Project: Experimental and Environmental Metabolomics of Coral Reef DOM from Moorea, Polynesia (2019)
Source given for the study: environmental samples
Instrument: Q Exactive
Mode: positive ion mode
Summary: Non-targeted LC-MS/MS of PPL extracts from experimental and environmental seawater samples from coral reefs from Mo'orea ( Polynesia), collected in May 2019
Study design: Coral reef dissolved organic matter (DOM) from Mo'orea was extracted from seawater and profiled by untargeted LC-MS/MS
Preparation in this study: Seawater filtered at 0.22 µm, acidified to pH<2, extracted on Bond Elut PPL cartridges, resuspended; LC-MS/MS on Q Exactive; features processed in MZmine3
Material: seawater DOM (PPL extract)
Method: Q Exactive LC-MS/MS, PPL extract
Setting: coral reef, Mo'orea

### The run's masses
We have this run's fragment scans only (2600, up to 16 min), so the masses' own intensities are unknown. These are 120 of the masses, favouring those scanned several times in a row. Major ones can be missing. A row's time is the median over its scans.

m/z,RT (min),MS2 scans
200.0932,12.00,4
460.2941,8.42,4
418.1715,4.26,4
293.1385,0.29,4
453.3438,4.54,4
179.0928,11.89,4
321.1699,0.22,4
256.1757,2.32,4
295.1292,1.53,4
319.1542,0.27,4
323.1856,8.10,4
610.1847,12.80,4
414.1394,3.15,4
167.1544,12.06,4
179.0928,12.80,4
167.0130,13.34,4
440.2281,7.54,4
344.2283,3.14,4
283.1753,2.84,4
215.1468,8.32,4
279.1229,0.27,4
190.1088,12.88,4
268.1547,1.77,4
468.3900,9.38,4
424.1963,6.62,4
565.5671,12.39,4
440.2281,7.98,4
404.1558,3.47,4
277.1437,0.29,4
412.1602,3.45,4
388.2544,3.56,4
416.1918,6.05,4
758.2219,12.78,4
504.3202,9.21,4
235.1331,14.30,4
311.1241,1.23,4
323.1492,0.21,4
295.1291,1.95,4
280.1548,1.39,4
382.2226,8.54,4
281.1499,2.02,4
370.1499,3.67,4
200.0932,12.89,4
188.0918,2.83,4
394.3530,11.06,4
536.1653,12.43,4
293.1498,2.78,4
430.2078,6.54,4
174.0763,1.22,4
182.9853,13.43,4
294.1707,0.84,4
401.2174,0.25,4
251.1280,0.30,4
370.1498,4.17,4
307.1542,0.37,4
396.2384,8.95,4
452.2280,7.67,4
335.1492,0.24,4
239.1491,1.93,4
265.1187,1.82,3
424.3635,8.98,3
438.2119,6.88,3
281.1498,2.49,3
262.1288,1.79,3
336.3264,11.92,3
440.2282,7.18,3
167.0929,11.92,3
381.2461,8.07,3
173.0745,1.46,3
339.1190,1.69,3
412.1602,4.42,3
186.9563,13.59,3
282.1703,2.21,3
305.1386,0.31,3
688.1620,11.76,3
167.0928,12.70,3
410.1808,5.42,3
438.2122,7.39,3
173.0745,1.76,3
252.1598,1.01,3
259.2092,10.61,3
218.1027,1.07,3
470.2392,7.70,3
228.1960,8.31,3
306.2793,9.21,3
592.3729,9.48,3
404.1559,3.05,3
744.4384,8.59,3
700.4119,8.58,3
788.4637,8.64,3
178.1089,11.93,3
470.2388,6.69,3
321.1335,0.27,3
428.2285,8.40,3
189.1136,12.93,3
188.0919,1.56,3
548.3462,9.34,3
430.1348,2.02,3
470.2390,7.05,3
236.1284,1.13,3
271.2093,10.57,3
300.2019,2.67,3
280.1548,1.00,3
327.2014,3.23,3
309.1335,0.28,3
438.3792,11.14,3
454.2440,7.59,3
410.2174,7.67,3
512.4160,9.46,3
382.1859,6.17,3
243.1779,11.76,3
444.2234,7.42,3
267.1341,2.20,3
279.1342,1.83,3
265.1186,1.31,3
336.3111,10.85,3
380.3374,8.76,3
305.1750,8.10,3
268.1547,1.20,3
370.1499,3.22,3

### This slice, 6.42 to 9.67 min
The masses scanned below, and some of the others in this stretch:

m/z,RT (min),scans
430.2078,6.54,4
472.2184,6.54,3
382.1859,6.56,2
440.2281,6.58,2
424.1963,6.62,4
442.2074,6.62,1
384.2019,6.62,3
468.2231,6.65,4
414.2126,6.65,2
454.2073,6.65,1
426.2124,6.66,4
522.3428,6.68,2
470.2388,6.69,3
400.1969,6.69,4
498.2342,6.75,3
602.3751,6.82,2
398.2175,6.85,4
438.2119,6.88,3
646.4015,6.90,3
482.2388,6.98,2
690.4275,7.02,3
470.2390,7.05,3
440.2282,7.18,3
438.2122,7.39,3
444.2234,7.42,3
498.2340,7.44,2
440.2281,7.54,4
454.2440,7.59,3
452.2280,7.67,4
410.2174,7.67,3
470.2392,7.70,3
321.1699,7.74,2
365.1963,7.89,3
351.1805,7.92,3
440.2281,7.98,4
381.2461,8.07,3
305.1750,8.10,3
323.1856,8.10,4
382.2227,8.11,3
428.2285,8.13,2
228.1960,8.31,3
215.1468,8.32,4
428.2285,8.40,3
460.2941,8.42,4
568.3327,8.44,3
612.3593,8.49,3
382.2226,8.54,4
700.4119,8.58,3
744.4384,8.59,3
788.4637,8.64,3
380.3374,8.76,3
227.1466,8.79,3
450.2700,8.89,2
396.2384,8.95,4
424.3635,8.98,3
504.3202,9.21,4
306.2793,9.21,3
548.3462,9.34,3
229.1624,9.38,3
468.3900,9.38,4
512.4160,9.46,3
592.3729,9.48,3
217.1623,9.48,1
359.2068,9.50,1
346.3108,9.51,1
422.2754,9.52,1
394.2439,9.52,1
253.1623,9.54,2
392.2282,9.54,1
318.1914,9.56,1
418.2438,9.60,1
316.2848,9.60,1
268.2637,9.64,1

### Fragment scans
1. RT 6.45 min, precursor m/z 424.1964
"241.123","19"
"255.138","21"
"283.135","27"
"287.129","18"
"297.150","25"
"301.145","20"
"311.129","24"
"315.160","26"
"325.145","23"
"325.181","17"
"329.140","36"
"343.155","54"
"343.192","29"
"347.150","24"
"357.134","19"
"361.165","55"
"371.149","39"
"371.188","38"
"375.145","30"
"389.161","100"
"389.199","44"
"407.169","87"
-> Ion C21H30NO8+, likely [M+NH4]+ of C21H26O8; structure open. Confidence 0.96.
Fragment ions:
389.161 = C21H25O7+ (H2O + NH3 lost)
371.149 = C21H23O6+ (2 H2O + NH3 lost)
361.165 = C20H25O6+ (CH5NO2 lost)
357.134 = C20H21O6+
343.155 = C20H23O5+
329.140 = C19H21O5+
325.145 = C20H21O4+
315.160 = C19H23O4+
311.129 = C19H19O4+
297.150 = C19H21O3+
255.138 = C17H19O2+
241.123 = C16H17O2+

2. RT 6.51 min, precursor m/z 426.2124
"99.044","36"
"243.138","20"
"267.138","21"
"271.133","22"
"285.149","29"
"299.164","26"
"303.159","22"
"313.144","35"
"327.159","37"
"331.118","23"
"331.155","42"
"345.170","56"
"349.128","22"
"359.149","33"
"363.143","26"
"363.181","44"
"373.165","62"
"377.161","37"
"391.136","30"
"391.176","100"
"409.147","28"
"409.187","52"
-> Ion C21H32NO8+, likely [M+NH4]+ of C21H28O8; structure open. Confidence 0.97.
Fragment ions:
409.187 = C21H29O8+ (NH3 lost)
391.176 = C21H27O7+ (H2O + NH3 lost)
377.161 = C20H25O7+
373.165 = C21H25O6+ (2 H2O + NH3 lost)
363.181 = C20H27O6+ (CH5NO2 lost)
359.149 = C20H23O6+
349.128 = C18H21O7+
345.170 = C20H25O5+
331.155 = C19H23O5+
331.118 = C18H19O6+
327.159 = C20H23O4+
313.144 = C19H21O4+
303.159 = C18H23O4+
299.164 = C19H23O3+
285.149 = C18H21O3+
267.138 = C18H19O2+
243.138 = C16H19O2+
99.044 = C5H7O2+

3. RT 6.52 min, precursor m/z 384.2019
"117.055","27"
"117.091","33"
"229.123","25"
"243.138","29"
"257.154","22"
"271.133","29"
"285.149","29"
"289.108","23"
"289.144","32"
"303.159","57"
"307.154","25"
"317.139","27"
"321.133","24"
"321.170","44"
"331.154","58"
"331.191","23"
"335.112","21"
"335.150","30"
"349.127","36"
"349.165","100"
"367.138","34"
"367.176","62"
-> Ion C19H30NO7+, likely [M+NH4]+ of C19H26O7; structure open. Confidence 0.98.
Fragment ions:
367.176 = C19H27O7+ (NH3 lost)
349.165 = C19H25O6+ (H2O + NH3 lost)
335.150 = C18H23O6+
331.154 = C19H23O5+ (2 H2O + NH3 lost)
321.170 = C18H25O5+ (CH5NO2 lost)
321.133 = C17H21O6+
317.139 = C18H21O5+
307.154 = C17H23O5+ (C2H7NO2 lost)
303.159 = C18H23O4+
289.144 = C17H21O4+
289.108 = C16H17O5+
285.149 = C18H21O3+
271.133 = C17H19O3+
257.154 = C17H21O2+
243.138 = C16H19O2+
117.091 = C6H13O2+
117.055 = C5H9O3+

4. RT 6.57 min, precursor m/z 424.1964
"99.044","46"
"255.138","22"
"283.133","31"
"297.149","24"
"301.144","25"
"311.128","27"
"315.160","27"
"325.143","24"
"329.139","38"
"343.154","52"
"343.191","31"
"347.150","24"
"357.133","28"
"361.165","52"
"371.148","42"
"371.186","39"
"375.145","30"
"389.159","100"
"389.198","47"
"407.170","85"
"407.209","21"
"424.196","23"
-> Ion C21H30NO8+, likely [M+NH4]+ of C21H26O8; structure open. Confidence 0.94.
Fragment ions:
424.196 = C21H30NO8+ precursor
407.170 = C21H27O8+ (NH3 lost)
389.159 = C21H25O7+ (H2O + NH3 lost)
375.145 = C20H23O7+
361.165 = C20H25O6+ (CH5NO2 lost)
357.133 = C20H21O6+
347.150 = C19H23O6+ (C2H7NO2 lost)
343.154 = C20H23O5+
329.139 = C19H21O5+
325.143 = C20H21O4+
315.160 = C19H23O4+
311.128 = C19H19O4+
301.144 = C18H21O4+
297.149 = C19H21O3+
283.133 = C18H19O3+
255.138 = C17H19O2+
99.044 = C5H7O2+

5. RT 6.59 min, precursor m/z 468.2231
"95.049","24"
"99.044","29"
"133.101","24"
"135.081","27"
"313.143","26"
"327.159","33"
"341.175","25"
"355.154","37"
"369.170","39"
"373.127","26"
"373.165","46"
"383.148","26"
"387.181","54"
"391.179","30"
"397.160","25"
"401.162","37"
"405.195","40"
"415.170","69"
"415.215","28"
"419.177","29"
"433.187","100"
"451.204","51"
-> Ion C23H34NO9+, likely [M+NH4]+ of C23H30O9; structure open. Confidence 0.94.
Fragment ions:
433.187 = C23H29O8+ (H2O + NH3 lost)
387.181 = C22H27O6+
383.148 = C22H23O6+
373.165 = C21H25O6+
369.170 = C22H25O5+
355.154 = C21H23O5+
341.175 = C21H25O4+
327.159 = C20H23O4+
135.081 = C9H11O+
133.101 = C10H13+
99.044 = C5H7O2+
95.049 = C6H7O+

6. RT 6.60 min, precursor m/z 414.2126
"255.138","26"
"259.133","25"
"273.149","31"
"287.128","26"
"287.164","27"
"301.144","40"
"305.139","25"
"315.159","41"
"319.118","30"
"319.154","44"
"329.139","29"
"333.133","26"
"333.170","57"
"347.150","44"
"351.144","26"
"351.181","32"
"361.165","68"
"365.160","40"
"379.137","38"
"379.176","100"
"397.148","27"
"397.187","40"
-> Ion C20H32NO8+, likely [M+NH4]+ of C20H28O8; structure open. Confidence 0.99.
Fragment ions:
397.187 = C20H29O8+ (NH3 lost)
379.176 = C20H27O7+ (H2O + NH3 lost)
365.160 = C19H25O7+
361.165 = C20H25O6+ (2 H2O + NH3 lost)
351.181 = C19H27O6+ (CH5NO2 lost)
351.144 = C18H23O7+
347.150 = C19H23O6+
333.170 = C19H25O5+
333.133 = C18H21O6+
329.139 = C19H21O5+
319.154 = C18H23O5+
319.118 = C17H19O6+
315.159 = C19H23O4+
305.139 = C17H21O5+
301.144 = C18H21O4+
287.164 = C18H23O3+
287.128 = C17H19O4+
273.149 = C17H21O3+
255.138 = C17H19O2+

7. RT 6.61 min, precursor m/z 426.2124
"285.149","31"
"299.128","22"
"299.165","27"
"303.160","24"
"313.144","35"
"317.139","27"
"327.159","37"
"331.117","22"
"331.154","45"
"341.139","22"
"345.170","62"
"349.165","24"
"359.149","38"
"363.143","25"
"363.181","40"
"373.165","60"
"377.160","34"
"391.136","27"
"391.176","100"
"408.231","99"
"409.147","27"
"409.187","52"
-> Ion C21H32NO8+, likely [M+NH4]+ of C21H28O8; structure open. Confidence 0.99.
Fragment ions:
409.187 = C21H29O8+ (NH3 lost)
391.176 = C21H27O7+ (H2O + NH3 lost)
377.160 = C20H25O7+
373.165 = C21H25O6+ (2 H2O + NH3 lost)
363.181 = C20H27O6+ (CH5NO2 lost)
363.143 = C19H23O7+
359.149 = C20H23O6+
349.165 = C19H25O6+ (C2H7NO2 lost)
345.170 = C20H25O5+
341.139 = C20H21O5+
331.154 = C19H23O5+
331.117 = C18H19O6+
327.159 = C20H23O4+
317.139 = C18H21O5+
313.144 = C19H21O4+
303.160 = C18H23O4+
299.165 = C19H23O3+
299.128 = C18H19O4+
285.149 = C18H21O3+

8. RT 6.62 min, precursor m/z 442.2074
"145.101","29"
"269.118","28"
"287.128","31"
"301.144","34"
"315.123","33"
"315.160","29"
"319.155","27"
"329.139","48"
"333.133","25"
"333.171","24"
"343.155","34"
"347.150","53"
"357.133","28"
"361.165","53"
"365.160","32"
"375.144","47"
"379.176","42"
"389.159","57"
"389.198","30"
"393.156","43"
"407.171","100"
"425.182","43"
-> Ion C21H32NO9+, likely [M+NH4]+ of C21H28O9; structure open. Confidence 0.98.
Fragment ions:
425.182 = C21H29O9+ (NH3 lost)
407.171 = C21H27O8+ (H2O + NH3 lost)
393.156 = C20H25O8+
389.159 = C21H25O7+ (2 H2O + NH3 lost)
379.176 = C20H27O7+ (CH5NO2 lost)
375.144 = C20H23O7+
365.160 = C19H25O7+ (C2H7NO2 lost)
361.165 = C20H25O6+
357.133 = C20H21O6+
347.150 = C19H23O6+
343.155 = C20H23O5+
333.171 = C19H25O5+
333.133 = C18H21O6+
329.139 = C19H21O5+
319.155 = C18H23O5+
315.160 = C19H23O4+
315.123 = C18H19O5+
301.144 = C18H21O4+
145.101 = C11H13+

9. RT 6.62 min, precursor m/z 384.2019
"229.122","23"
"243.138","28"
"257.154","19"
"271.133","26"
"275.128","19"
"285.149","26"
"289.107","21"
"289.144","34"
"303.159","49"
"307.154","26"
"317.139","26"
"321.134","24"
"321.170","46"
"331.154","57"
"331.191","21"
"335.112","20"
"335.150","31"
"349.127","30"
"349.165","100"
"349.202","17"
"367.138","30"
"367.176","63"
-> Ion C19H30NO7+, likely [M+NH4]+ of C19H26O7; structure open. Confidence 0.99.
Fragment ions:
367.176 = C19H27O7+ (NH3 lost)
349.165 = C19H25O6+ (H2O + NH3 lost)
335.150 = C18H23O6+
331.154 = C19H23O5+ (2 H2O + NH3 lost)
321.170 = C18H25O5+ (CH5NO2 lost)
321.134 = C17H21O6+
317.139 = C18H21O5+
307.154 = C17H23O5+ (C2H7NO2 lost)
303.159 = C18H23O4+
289.144 = C17H21O4+
289.107 = C16H17O5+
285.149 = C18H21O3+
275.128 = C16H19O4+
271.133 = C17H19O3+
257.154 = C17H21O2+
243.138 = C16H19O2+

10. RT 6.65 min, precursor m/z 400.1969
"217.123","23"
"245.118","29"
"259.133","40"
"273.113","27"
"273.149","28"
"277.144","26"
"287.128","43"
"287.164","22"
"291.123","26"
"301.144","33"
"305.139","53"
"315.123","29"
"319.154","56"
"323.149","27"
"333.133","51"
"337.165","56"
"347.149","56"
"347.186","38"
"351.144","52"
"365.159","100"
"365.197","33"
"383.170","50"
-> Ion C19H30NO8+, likely [M+NH4]+ of C19H26O8; structure open. Confidence 0.98.
Fragment ions:
383.170 = C19H27O8+ (NH3 lost)
365.159 = C19H25O7+ (H2O + NH3 lost)
351.144 = C18H23O7+
347.149 = C19H23O6+ (2 H2O + NH3 lost)
337.165 = C18H25O6+ (CH5NO2 lost)
333.133 = C18H21O6+
323.149 = C17H23O6+ (C2H7NO2 lost)
319.154 = C18H23O5+
315.123 = C18H19O5+
305.139 = C17H21O5+
301.144 = C18H21O4+
291.123 = C16H19O5+
287.164 = C18H23O3+
287.128 = C17H19O4+
277.144 = C16H21O4+
273.149 = C17H21O3+
273.113 = C16H17O4+
259.133 = C16H19O3+
217.123 = C14H17O2+

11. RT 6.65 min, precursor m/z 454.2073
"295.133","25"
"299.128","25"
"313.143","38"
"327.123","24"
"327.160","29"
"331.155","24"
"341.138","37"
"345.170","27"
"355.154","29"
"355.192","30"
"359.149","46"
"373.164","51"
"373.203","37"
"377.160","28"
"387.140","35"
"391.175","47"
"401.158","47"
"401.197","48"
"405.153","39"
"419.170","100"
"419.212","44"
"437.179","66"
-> Ion C22H32NO9+, likely [M+NH4]+ of C22H28O9; structure open. Confidence 0.95.
Fragment ions:
419.170 = C22H27O8+ (H2O + NH3 lost)
391.175 = C21H27O7+ (CH5NO2 lost)
377.160 = C20H25O7+ (C2H7NO2 lost)
373.164 = C21H25O6+
359.149 = C20H23O6+
355.154 = C21H23O5+
345.170 = C20H25O5+
341.138 = C20H21O5+
331.155 = C19H23O5+
327.160 = C20H23O4+
327.123 = C19H19O5+
313.143 = C19H21O4+
295.133 = C19H19O3+

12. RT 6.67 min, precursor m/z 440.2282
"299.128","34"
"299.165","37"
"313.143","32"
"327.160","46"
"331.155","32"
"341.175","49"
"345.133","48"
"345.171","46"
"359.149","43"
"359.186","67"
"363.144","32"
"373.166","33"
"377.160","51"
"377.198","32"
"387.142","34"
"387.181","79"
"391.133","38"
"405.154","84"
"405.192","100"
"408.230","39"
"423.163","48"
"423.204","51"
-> Ion C22H34NO8+, likely [M+NH4]+ of C22H30O8; structure open. Confidence 0.96.
Fragment ions:
405.192 = C22H29O7+ (H2O + NH3 lost)
387.181 = C22H27O6+ (2 H2O + NH3 lost)
377.160 = C20H25O7+
373.166 = C21H25O6+
363.144 = C19H23O7+
359.186 = C21H27O5+
359.149 = C20H23O6+
345.171 = C20H25O5+
345.133 = C19H21O6+
341.175 = C21H25O4+
331.155 = C19H23O5+
327.160 = C20H23O4+
313.143 = C19H21O4+
299.165 = C19H23O3+

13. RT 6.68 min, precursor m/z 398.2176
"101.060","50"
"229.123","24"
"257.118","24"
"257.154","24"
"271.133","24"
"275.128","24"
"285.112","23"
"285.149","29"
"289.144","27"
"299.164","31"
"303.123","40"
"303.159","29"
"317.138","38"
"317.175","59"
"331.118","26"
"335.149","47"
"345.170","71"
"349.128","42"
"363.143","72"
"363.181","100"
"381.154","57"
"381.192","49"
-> Ion C20H32NO7+, likely [M+NH4]+ of C20H28O7; structure open. Confidence 0.99.
Fragment ions:
381.192 = C20H29O7+ (NH3 lost)
363.181 = C20H27O6+ (H2O + NH3 lost)
345.170 = C20H25O5+ (2 H2O + NH3 lost)
335.149 = C18H23O6+
317.175 = C19H25O4+
317.138 = C18H21O5+
303.159 = C18H23O4+
303.123 = C17H19O5+
299.164 = C19H23O3+
289.144 = C17H21O4+
285.149 = C18H21O3+
285.112 = C17H17O4+
271.133 = C17H19O3+
257.154 = C17H21O2+
101.060 = C5H9O2+

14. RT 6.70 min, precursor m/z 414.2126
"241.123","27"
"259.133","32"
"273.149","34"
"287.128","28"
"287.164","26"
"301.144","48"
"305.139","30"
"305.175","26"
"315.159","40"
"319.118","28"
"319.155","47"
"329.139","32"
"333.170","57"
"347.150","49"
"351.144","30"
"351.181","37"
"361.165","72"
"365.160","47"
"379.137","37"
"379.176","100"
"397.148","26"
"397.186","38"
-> Ion C20H32NO8+, likely [M+NH4]+ of C20H28O8; structure open. Confidence 0.99.
Fragment ions:
397.186 = C20H29O8+ (NH3 lost)
379.176 = C20H27O7+ (H2O + NH3 lost)
365.160 = C19H25O7+
361.165 = C20H25O6+ (2 H2O + NH3 lost)
351.181 = C19H27O6+ (CH5NO2 lost)
351.144 = C18H23O7+
347.150 = C19H23O6+
333.170 = C19H25O5+
329.139 = C19H21O5+
319.155 = C18H23O5+
319.118 = C17H19O6+
315.159 = C19H23O4+
305.175 = C18H25O4+
305.139 = C17H21O5+
301.144 = C18H21O4+
287.164 = C18H23O3+
287.128 = C17H19O4+
273.149 = C17H21O3+

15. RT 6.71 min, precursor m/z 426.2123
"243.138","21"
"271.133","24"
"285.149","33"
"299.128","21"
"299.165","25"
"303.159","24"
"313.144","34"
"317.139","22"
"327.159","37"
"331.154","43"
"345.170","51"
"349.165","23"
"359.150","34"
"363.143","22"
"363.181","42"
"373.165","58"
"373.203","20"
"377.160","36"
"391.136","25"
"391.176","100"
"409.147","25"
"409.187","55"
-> Ion C21H32NO8+, likely [M+NH4]+ of C21H28O8; structure open. Confidence 0.96.
Fragment ions:
409.187 = C21H29O8+ (NH3 lost)
391.176 = C21H27O7+ (H2O + NH3 lost)
377.160 = C20H25O7+
373.165 = C21H25O6+ (2 H2O + NH3 lost)
363.181 = C20H27O6+ (CH5NO2 lost)
359.150 = C20H23O6+
349.165 = C19H25O6+ (C2H7NO2 lost)
345.170 = C20H25O5+
331.154 = C19H23O5+
327.159 = C20H23O4+
317.139 = C18H21O5+
313.144 = C19H21O4+
303.159 = C18H23O4+
299.165 = C19H23O3+
299.128 = C18H19O4+
285.149 = C18H21O3+
243.138 = C16H19O2+

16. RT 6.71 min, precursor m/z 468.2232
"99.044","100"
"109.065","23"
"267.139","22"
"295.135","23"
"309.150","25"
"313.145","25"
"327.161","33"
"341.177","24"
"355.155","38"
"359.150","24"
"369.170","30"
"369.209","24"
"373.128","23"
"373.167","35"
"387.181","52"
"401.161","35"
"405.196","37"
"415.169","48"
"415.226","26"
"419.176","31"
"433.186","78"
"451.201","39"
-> Ion C23H34NO9+, likely [M+NH4]+ of C23H30O9; structure open. Confidence 0.93.
Fragment ions:
433.186 = C23H29O8+ (H2O + NH3 lost)
401.161 = C22H25O7+
387.181 = C22H27O6+
373.128 = C20H21O7+
369.170 = C22H25O5+
359.150 = C20H23O6+
309.150 = C20H21O3+
109.065 = C7H9O+
99.044 = C5H7O2+

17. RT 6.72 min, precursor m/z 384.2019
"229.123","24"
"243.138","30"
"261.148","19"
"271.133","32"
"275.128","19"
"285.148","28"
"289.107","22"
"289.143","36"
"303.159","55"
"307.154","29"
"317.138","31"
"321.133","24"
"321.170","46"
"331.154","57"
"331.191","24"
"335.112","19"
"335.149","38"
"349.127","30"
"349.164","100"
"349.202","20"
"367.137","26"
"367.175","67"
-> Ion C19H30NO7+, likely [M+NH4]+ of C19H26O7; structure open. Confidence 0.99.
Fragment ions:
367.175 = C19H27O7+ (NH3 lost)
349.164 = C19H25O6+ (H2O + NH3 lost)
335.149 = C18H23O6+
331.154 = C19H23O5+ (2 H2O + NH3 lost)
321.170 = C18H25O5+ (CH5NO2 lost)
321.133 = C17H21O6+
317.138 = C18H21O5+
307.154 = C17H23O5+ (C2H7NO2 lost)
303.159 = C18H23O4+
289.143 = C17H21O4+
289.107 = C16H17O5+
285.148 = C18H21O3+
275.128 = C16H19O4+
271.133 = C17H19O3+
261.148 = C16H21O3+
243.138 = C16H19O2+

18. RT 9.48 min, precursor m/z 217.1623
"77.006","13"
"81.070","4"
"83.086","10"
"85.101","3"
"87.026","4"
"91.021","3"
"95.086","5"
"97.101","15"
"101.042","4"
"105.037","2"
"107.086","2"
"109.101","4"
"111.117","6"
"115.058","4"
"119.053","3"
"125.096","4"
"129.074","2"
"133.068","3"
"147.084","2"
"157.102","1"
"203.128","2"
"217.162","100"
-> Ion C12H25OS+, likely [M+H]+ of C12H24OS; structure open. Confidence 0.98.
Fragment ions:
217.162 = C12H25OS+ precursor
147.084 = C7H15OS+ (C5H10 lost)
133.068 = C6H13OS+ (C6H12 lost)
129.074 = C7H13S+ (C5H12O lost)
125.096 = C8H13O+
119.053 = C5H11OS+ (C7H14 lost)
115.058 = C6H11S+
111.117 = C8H15+
109.101 = C8H13+
107.086 = C8H11+
105.037 = C4H9OS+
101.042 = C5H9S+
97.101 = C7H13+
95.086 = C7H11+
91.021 = C3H7OS+
87.026 = C4H7S+
85.101 = C6H13+
83.086 = C6H11+
81.070 = C6H9+
77.006 = C2H5OS+

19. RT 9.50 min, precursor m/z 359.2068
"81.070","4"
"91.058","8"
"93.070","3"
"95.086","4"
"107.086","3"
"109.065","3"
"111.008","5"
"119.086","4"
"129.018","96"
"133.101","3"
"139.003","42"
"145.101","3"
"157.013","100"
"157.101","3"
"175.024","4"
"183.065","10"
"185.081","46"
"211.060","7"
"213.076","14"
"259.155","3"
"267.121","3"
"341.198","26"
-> Ion formula C18H31O7+; adduct and structure open. Confidence 1.00. Likely class: Carboxylic acids and derivatives.
Fragment ions:
213.076 = C10H13O5+
185.081 = C9H13O4+
183.065 = C9H11O4+
157.013 = C6H5O5+
129.018 = C5H5O4+
111.008 = C5H3O3+
95.086 = C7H11+

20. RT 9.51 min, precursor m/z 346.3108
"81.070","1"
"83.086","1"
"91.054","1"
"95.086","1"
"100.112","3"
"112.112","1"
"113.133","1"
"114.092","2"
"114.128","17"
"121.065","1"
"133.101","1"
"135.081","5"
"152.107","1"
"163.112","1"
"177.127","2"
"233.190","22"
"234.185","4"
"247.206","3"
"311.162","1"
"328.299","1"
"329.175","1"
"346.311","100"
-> Ion C23H40NO+, likely [M+H]+ of C23H39NO; structure open. Confidence 0.74.
Fragment ions:
346.311 = C23H40NO+ precursor
247.206 = C17H27O+ (C6H13N lost)
234.185 = C15H24NO+
233.190 = C16H25O+
177.127 = C12H17O+
163.112 = C11H15O+
135.081 = C9H11O+
121.065 = C8H9O+
114.128 = C7H16N+
114.092 = C6H12NO+
100.112 = C6H14N+
83.086 = C6H11+

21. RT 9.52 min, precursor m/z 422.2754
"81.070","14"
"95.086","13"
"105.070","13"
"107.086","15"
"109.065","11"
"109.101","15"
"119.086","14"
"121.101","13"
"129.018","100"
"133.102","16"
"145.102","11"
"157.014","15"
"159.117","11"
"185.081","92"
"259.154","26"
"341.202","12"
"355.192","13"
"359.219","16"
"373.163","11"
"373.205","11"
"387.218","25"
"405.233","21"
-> Ion C20H40NO8+, likely [M+NH4]+ of C20H36O8; structure open. Confidence 0.95.
Fragment ions:
259.154 = C13H23O5+
185.081 = C9H13O4+
159.117 = C12H15+
157.014 = C6H5O5+
145.102 = C11H13+
133.102 = C10H13+
129.018 = C5H5O4+
121.101 = C9H13+
119.086 = C9H11+
109.101 = C8H13+
109.065 = C7H9O+
107.086 = C8H11+
105.070 = C8H9+
95.086 = C7H11+
81.070 = C6H9+

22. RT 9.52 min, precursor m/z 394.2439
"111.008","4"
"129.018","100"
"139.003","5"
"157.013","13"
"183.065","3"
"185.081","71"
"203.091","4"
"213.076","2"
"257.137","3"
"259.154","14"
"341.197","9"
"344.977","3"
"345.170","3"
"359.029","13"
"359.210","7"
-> Ion C18H36NO8+, likely [M+NH4]+ of C18H32O8; structure open. Confidence 0.99. Likely class: Carboxylic acids and derivatives.
Fragment ions:
341.197 = C18H29O6+ (2 H2O + NH3 lost)
259.154 = C13H23O5+
203.091 = C9H15O5+
185.081 = C9H13O4+
157.013 = C6H5O5+
129.018 = C5H5O4+
111.008 = C5H3O3+

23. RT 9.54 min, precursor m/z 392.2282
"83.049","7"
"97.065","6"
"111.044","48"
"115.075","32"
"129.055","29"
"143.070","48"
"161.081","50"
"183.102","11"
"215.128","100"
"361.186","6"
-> Ion C18H34NO8+, likely [M+NH4]+ of C18H30O8; structure open. Confidence 1.00.
Fragment ions:
361.186 = C17H29O8+ (CH5N lost)
215.128 = C11H19O4+
183.102 = C10H15O3+
161.081 = C7H13O4+
143.070 = C7H11O3+
129.055 = C6H9O3+
115.075 = C6H11O2+
111.044 = C6H7O2+
97.065 = C6H9O+
83.049 = C5H7O+
Possible structures for C18H30O8 [M+NH4]+ (probability):
COC(=O)CCCCC(=O)OCCCCOC(=O)CCCCC(=O)OC 27%
something else 73%

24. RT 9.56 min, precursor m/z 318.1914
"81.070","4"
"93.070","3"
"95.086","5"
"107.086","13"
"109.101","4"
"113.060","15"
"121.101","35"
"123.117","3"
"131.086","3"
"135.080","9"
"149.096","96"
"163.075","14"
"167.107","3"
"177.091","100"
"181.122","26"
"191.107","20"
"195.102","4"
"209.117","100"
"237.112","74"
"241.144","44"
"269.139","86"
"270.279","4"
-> Ion C15H28NO6+, likely [M+NH4]+ of C15H24O6; structure open. Confidence 1.00.
Fragment ions:
269.139 = C14H21O5+
241.144 = C13H21O4+ (C2H7NO2 lost)
237.112 = C13H17O4+
209.117 = C12H17O3+
191.107 = C12H15O2+
181.122 = C11H17O2+
163.075 = C10H11O2+
149.096 = C10H13O+
135.080 = C9H11O+
121.101 = C9H13+
113.060 = C6H9O2+
107.086 = C8H11+
95.086 = C7H11+
81.070 = C6H9+

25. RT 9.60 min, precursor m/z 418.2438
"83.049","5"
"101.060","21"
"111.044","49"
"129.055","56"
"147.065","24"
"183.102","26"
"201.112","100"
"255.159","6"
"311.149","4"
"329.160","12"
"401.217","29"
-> Level 3: C20H32O8 | [M+NH4]+ | (AA-BD)2 cylic or isomer | O=C1CCCCC(=O)OCCCCOC(=O)CCCCC(=O)OCCCCO1.
Fragment ions:
401.217 = C20H33O8+ (NH3 lost)
255.159 = C14H23O4+
201.112 = C10H17O4+
183.102 = C10H15O3+
147.065 = C6H11O4+
129.055 = C6H9O3+
111.044 = C6H7O2+
101.060 = C5H9O2+
83.049 = C5H7O+

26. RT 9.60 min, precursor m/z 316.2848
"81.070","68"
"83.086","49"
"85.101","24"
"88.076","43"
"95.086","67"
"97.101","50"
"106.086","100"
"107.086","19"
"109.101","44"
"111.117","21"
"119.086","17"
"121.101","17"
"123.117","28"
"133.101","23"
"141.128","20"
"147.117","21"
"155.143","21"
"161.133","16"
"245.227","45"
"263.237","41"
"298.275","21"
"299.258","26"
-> Ion formula C18H38NO3+; adduct and structure open. Confidence 1.00.
Fragment ions:
299.258 = C18H35O3+ (NH3 lost)
263.237 = C18H31O+ (2 H2O + NH3 lost)
245.227 = C18H29+
161.133 = C12H17+
155.143 = C10H19O+
147.117 = C11H15+
141.128 = C9H17O+
133.101 = C10H13+
123.117 = C9H15+
121.101 = C9H13+
119.086 = C9H11+
111.117 = C8H15+
109.101 = C8H13+
107.086 = C8H11+
97.101 = C7H13+
95.086 = C7H11+
85.101 = C6H13+
83.086 = C6H11+
81.070 = C6H9+

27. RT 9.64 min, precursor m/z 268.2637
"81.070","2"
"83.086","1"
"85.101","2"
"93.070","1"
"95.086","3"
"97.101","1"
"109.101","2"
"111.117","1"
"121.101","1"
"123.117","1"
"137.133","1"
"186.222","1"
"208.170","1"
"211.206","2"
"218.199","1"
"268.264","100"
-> Ion formula C17H34NO+; adduct and structure open. Confidence 1.00.
Fragment ions:
268.264 = C17H34NO+ precursor
211.206 = C14H27O+ (C3H7N lost)
186.222 = C12H28N+ (C5H6O lost)
137.133 = C10H17+
123.117 = C9H15+
121.101 = C9H13+
111.117 = C8H15+
109.101 = C8H13+
97.101 = C7H13+
95.086 = C7H11+
93.070 = C7H9+
85.101 = C6H13+
83.086 = C6H11+
81.070 = C6H9+

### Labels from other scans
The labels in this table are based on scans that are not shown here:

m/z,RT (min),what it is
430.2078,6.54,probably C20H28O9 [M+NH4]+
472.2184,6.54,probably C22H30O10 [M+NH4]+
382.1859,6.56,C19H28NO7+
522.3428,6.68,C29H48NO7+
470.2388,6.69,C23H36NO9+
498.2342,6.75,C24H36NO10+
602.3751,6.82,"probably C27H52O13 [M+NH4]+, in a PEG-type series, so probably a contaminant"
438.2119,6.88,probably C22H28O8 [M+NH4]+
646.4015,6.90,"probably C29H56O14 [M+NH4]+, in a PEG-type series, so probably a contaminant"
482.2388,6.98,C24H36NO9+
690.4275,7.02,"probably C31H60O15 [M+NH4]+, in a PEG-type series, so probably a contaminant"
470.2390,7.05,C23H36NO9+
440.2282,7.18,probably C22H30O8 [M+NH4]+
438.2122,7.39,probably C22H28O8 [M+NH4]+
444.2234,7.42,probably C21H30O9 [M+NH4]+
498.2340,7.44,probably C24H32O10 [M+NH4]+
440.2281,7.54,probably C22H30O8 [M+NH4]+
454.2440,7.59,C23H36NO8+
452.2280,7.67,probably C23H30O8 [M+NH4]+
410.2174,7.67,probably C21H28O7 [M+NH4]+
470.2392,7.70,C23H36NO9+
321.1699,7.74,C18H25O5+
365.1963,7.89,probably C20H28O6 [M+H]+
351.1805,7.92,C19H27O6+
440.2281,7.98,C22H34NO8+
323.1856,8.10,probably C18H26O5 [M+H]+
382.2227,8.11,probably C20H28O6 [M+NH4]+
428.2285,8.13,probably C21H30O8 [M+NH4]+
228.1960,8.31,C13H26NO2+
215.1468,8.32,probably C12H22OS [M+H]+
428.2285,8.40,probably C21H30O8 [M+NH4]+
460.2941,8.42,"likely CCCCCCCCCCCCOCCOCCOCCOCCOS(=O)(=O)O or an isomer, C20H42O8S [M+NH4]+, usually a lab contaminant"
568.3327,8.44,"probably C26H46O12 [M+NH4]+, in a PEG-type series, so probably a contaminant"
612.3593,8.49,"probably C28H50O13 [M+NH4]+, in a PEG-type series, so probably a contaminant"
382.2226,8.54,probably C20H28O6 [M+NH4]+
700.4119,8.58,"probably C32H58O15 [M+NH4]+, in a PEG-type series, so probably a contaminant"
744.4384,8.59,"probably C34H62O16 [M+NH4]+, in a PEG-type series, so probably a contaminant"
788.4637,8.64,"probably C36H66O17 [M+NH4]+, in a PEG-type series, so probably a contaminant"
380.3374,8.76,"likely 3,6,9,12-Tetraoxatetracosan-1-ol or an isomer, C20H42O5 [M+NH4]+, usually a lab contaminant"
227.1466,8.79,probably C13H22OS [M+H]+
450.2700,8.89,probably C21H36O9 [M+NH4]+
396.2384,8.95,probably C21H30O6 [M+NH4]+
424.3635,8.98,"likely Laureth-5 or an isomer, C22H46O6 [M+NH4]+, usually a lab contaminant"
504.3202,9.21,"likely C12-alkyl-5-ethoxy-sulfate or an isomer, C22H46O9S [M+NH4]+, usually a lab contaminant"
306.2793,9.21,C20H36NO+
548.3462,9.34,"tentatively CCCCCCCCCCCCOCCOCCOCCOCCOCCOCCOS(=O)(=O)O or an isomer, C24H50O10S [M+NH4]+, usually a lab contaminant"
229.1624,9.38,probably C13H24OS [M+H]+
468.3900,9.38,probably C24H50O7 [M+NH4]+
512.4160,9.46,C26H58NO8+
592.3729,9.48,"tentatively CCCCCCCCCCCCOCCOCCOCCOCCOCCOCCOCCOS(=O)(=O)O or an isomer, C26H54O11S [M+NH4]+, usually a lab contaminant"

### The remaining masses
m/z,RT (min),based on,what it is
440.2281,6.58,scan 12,probably C22H30O8 [M+NH4]+
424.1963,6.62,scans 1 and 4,probably C21H26O8 [M+NH4]+
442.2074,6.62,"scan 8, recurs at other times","probably C21H28O9 [M+NH4]+ (perhaps background, or a peak's tail)"
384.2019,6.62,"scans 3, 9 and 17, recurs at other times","probably C19H26O7 [M+NH4]+ (perhaps background, or a peak's tail)"
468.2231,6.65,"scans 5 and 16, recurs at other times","probably C23H30O9 [M+NH4]+ (perhaps background, or a peak's tail)"
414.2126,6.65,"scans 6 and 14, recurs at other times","probably C20H28O8 [M+NH4]+ (perhaps background, or a peak's tail)"
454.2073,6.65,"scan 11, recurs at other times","probably C22H28O9 [M+NH4]+ (perhaps background, or a peak's tail)"
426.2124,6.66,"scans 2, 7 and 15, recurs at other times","probably C21H28O8 [M+NH4]+ (perhaps background, or a peak's tail)"
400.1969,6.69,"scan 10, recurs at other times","probably C19H26O8 [M+NH4]+ (perhaps background, or a peak's tail)"
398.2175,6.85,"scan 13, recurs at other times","probably C20H28O7 [M+NH4]+ (perhaps background, or a peak's tail)"
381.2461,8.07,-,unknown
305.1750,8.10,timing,probably [M+H-H2O]+ of the molecule that gives 323.1856 (C18H26O5)
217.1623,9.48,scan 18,probably C12H24OS [M+H]+
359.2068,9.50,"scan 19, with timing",probably [M+H-H2O]+ of the molecule that gives 394.2439 (C18H32O8)
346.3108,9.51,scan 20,probably C23H39NO [M+H]+
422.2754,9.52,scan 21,probably C20H36O8 [M+NH4]+
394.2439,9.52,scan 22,probably C18H32O8 [M+NH4]+
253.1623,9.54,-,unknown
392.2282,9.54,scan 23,probably C18H30O8 [M+NH4]+
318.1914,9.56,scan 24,probably C15H24O6 [M+NH4]+
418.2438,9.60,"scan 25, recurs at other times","tentatively (AA-BD)2 cylic or an isomer, C20H32O8 [M+NH4]+, usually a lab contaminant (perhaps background, or a peak's tail)"
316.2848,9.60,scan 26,C18H38NO3+
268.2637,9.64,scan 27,C17H34NO+

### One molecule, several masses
- At 8.10 min, 2 masses probably come from one molecule, C18H26O5: 323.1856 [M+H]+ and 305.1750 [M+H-H2O]+.
- At 9.52 min, 2 masses probably come from one molecule, C18H32O8: 394.2439 [M+NH4]+ and 359.2068 [M+H-H2O]+.